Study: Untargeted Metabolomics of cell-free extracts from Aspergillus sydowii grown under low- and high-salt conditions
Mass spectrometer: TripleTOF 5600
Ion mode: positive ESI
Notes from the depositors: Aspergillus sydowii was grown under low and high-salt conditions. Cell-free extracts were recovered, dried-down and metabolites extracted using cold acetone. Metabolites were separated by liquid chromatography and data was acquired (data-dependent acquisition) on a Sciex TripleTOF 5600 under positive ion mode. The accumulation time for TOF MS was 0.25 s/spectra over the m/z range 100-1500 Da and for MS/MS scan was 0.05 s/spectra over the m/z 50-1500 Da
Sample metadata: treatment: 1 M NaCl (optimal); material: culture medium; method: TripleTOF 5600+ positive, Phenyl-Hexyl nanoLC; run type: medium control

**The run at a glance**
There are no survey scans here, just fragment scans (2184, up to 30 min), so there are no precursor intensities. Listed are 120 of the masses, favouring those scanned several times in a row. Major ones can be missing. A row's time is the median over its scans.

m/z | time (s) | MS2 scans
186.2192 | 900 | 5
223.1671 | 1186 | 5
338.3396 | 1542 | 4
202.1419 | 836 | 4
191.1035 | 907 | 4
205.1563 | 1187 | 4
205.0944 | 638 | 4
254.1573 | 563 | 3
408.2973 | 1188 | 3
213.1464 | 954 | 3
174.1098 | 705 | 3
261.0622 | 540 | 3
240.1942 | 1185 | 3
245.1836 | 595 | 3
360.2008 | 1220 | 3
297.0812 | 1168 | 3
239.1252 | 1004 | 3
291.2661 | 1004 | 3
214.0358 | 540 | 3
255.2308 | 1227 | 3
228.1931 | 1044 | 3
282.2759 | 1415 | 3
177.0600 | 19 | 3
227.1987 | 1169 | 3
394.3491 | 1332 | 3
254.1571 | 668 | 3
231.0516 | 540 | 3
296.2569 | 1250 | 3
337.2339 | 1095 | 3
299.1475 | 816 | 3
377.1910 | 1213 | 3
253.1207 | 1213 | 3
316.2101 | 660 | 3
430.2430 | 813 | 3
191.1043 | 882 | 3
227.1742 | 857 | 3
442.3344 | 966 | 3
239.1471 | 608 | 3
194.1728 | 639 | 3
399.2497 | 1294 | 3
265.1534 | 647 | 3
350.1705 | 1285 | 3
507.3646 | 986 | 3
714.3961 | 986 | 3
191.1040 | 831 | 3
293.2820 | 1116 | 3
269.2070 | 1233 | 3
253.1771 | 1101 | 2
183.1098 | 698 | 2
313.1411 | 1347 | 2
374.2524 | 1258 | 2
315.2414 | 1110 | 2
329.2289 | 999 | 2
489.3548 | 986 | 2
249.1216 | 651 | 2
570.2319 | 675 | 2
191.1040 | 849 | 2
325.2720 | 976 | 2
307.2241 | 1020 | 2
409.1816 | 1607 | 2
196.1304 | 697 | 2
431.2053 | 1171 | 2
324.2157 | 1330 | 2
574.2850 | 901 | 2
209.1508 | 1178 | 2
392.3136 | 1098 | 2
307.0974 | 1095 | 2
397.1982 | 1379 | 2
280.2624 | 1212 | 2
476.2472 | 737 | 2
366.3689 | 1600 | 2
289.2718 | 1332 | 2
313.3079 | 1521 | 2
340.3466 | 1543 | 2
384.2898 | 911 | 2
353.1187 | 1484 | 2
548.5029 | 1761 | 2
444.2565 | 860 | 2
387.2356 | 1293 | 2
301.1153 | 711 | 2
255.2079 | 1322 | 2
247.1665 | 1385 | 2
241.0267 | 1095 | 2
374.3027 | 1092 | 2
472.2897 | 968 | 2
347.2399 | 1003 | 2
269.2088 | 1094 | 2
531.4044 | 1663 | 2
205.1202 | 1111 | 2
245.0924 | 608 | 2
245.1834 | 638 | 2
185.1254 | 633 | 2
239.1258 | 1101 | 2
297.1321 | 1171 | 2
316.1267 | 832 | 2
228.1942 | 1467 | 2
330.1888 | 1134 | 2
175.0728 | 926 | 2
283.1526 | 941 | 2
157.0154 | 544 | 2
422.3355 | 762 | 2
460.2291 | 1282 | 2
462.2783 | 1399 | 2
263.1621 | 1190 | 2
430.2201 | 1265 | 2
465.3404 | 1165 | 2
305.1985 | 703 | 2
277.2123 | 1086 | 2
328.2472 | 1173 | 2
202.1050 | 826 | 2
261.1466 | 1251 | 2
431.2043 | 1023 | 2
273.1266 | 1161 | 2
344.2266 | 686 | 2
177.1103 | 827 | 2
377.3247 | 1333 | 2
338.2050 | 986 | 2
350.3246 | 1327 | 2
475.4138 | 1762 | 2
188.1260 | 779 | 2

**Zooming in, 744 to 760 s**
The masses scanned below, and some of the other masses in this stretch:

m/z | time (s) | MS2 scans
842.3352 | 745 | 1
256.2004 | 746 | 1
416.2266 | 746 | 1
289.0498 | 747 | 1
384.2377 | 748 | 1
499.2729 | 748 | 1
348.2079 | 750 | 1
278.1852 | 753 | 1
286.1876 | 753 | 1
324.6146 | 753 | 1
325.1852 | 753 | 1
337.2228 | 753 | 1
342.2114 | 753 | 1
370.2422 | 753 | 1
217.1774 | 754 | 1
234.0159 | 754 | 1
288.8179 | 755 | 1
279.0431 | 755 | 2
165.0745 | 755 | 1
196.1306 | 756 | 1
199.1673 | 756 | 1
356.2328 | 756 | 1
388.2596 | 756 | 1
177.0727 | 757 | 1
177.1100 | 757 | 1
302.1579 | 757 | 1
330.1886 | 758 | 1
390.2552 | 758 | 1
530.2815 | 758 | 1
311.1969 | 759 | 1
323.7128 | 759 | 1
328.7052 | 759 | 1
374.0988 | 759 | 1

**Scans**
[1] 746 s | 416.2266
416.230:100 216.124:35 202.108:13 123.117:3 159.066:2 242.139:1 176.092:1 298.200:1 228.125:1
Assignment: C20H34NO8+; most likely C20H33NO8 as [M+H]+. No structure assigned. (p = 0.96).
Peak formulas, by exact mass:
- m/z 123.117 C9H15+
- m/z 159.066 C7H11O4+
- m/z 202.108 C9H16NO4+
- m/z 216.124 C10H18NO4+
- m/z 416.230 C20H34NO8+ precursor
Possible structures for C20H33NO8 [M+H]+ (probability):
- COC(=O)CCC(=O)OCCN1C(C)(C)CC(OC(=O)CCC(=O)O)CC1(C)C (in silico): 0.17
- something else: 0.83

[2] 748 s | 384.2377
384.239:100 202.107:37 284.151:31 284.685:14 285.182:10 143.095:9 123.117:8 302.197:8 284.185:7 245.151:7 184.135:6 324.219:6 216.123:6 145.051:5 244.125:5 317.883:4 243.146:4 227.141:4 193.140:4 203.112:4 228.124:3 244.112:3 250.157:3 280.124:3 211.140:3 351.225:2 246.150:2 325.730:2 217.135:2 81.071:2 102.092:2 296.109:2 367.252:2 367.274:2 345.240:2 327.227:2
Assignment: Mass differences fit C2H4O2 to 324.219. Small ions: 81.071 C6H9+. No confident formula. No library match.

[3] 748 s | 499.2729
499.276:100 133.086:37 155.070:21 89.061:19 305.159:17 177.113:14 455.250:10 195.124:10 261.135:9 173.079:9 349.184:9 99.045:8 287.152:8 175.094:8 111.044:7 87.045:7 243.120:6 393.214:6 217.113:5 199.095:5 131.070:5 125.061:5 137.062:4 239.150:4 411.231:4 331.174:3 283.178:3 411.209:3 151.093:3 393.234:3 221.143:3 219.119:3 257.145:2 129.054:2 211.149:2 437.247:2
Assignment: C22H43O12+; most likely C22H42O12 as [M+H]+. No structure assigned. (p = 0.81).
Peak formulas, by exact mass:
- m/z 87.045 C4H7O2+
- m/z 89.061 C4H9O2+
- m/z 99.045 C5H7O2+
- m/z 111.044 C6H7O2+
- m/z 125.061 C7H9O2+
- m/z 129.054 C6H9O3+
- m/z 131.070 C6H11O3+
- m/z 133.086 C6H13O3+
- m/z 155.070 C8H11O3+
- m/z 177.113 C8H17O4+
- m/z 195.124 C8H19O5+
- m/z 199.095 C10H15O4+
- m/z 211.149 C16H19+
- m/z 219.119 C17H15+
- m/z 239.150 C10H23O6+
- m/z 243.120 C19H15+
- m/z 261.135 C12H21O6+
- m/z 283.178 C12H27O7+
- m/z 305.159 C14H25O7+
- m/z 349.184 C16H29O8+
- m/z 393.214 C18H33O9+
- m/z 455.250 C20H39O11+ loss of C2H4O
- m/z 499.276 C22H43O12+ precursor
Possible structures for C22H42O12 [M+H]+ (probability):
- OCCOCCOCCOCCOC1COC2C(OCCOCCOCCOCCO)COC12: 0.19
- O=C(CCCCC(=O)OCCOCCOCCOCCO)OCCOCCOCCOCCO: 0.17
- something else: 0.64

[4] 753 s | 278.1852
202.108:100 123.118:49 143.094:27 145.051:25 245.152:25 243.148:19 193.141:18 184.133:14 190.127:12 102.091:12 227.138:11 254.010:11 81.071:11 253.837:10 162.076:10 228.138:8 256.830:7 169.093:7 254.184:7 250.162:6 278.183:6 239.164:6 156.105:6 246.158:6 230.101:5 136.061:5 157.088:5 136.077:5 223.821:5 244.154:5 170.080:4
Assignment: Mass differences fit H2O + NH3 to 243.148. Small ions: 123.118 C9H15+, 81.071 C6H9+. No confident formula. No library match.

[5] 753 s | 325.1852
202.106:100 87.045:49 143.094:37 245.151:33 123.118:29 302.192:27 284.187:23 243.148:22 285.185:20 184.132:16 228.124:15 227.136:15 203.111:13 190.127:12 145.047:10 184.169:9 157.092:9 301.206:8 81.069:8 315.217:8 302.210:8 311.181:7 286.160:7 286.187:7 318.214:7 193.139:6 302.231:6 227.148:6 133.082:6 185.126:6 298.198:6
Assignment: Small ions: 123.118 C9H15+, 87.045 C4H7O2+. No confident formula. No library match.

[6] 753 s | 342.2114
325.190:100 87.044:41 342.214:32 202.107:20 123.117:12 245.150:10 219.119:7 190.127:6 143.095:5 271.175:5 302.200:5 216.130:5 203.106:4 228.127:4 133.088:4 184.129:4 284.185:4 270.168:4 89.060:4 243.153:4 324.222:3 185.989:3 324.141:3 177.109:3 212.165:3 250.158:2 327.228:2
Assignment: Mass differences fit NH3 to 325.190. Small ions: 87.044 C4H7O2+. No confident formula. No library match.

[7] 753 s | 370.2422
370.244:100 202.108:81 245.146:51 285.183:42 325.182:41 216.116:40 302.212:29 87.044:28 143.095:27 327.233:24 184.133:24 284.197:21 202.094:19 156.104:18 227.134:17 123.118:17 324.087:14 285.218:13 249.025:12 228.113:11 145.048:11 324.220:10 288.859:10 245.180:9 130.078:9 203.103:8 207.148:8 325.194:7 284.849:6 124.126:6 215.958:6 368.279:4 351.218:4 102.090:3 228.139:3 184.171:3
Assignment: Small ions: 156.104 C8H14NO2+, 123.118 C9H15+, 87.044 C4H7O2+. No confident formula. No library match.

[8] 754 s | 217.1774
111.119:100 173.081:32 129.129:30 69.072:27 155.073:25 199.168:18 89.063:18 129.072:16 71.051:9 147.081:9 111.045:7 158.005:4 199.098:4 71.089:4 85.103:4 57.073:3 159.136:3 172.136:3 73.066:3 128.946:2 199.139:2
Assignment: C12H25O3+; most likely C12H24O3 as [M+H]+. No structure assigned.

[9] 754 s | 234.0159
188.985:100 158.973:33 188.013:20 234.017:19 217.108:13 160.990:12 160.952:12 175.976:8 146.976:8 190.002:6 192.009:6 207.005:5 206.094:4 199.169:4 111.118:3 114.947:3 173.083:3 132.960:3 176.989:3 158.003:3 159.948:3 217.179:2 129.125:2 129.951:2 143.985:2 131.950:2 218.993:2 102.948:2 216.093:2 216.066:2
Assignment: Reads as inorganic or metal-containing ion. (p = 0.80)

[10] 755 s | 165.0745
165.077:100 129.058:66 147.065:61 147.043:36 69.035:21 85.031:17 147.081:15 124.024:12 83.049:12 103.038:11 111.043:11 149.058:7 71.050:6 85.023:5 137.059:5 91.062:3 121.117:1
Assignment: Mass differences fit H2O to 147.065. Small ions: 103.038 C4H7O3+. No confident formula. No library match.

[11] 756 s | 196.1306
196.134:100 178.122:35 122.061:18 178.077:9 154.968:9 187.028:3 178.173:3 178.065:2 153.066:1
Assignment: Mass differences fit H2O to 178.122. Ranked ion formulas (unconfirmed): C11H18NO2+ 0.63. The first would be C11H17NO2 as [M+H]+. If C11H18NO2+: assigned ions: 178.122 C11H16NO+, 122.061 C7H8NO+. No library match.

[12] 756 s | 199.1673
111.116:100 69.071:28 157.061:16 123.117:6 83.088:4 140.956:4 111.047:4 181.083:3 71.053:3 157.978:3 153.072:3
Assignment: Composition C12H23O2+; not identified further. (p = 0.92).
Peak formulas, by exact mass:
- m/z 69.071 C5H9+
- m/z 83.088 C6H11+
- m/z 111.116 C8H15+ loss of C4H8O2
- m/z 123.117 C9H15+ loss of C3H8O2

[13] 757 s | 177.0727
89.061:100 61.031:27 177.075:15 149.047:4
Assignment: C7H13O5+; most likely C7H12O5 as [M+H]+. No structure assigned. (p = 0.76).
Peak formulas, by exact mass:
- m/z 89.061 C4H9O2+ loss of C3H4O3
- m/z 177.075 C7H13O5+ precursor

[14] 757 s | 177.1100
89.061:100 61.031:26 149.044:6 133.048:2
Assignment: Composition C8H17O4+; not identified further. (p = 1.00).
Peak formulas, by exact mass:
- m/z 89.061 C4H9O2+ loss of C4H8O2

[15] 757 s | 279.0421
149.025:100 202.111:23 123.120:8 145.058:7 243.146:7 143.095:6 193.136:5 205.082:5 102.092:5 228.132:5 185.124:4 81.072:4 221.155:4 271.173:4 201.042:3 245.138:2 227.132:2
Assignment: Ranked ion formulas (unconfirmed): C12H11N2O4S+ 0.10. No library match.

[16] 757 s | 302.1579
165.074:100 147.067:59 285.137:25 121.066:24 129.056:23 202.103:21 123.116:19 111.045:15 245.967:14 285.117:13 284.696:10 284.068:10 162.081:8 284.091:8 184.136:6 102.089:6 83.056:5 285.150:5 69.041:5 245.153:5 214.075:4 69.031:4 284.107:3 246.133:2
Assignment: Composition C14H24NO6+; not identified further. This ion alone may not settle the call.

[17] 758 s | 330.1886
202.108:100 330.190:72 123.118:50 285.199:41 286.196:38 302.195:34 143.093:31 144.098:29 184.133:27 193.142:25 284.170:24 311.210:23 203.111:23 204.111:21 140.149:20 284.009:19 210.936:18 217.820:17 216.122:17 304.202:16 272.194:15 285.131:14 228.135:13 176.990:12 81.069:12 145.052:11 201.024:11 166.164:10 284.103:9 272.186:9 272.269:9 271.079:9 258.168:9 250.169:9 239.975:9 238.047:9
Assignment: Mass differences fit CO to 302.195, C6H10O4 to 184.133. Small ions: 123.118 C9H15+. No confident formula. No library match.

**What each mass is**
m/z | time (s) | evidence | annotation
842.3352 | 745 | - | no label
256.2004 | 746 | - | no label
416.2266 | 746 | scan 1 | probably C20H33NO8 [M+H]+
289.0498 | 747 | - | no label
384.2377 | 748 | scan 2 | no label
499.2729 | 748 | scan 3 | probably C22H42O12 [M+H]+
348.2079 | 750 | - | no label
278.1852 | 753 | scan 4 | no label
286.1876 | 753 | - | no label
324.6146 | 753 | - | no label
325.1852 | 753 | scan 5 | no label
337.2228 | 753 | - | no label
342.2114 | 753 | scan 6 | no label
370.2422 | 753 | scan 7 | no label
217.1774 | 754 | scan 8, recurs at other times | probably C12H24O3 [M+H]+ (perhaps background, or a peak's tail)
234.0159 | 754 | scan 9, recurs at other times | probably an inorganic or metal-containing ion (perhaps background, or a peak's tail)
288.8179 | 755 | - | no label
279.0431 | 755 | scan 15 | no label
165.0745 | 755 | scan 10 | no label
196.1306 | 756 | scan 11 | no label
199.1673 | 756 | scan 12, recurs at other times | C12H23O2+ (perhaps background, or a peak's tail)
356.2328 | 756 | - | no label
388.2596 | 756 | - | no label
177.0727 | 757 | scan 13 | probably C7H12O5 [M+H]+
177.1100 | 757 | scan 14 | C8H17O4+
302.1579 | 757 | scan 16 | probably C14H24NO6+
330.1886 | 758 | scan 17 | no label
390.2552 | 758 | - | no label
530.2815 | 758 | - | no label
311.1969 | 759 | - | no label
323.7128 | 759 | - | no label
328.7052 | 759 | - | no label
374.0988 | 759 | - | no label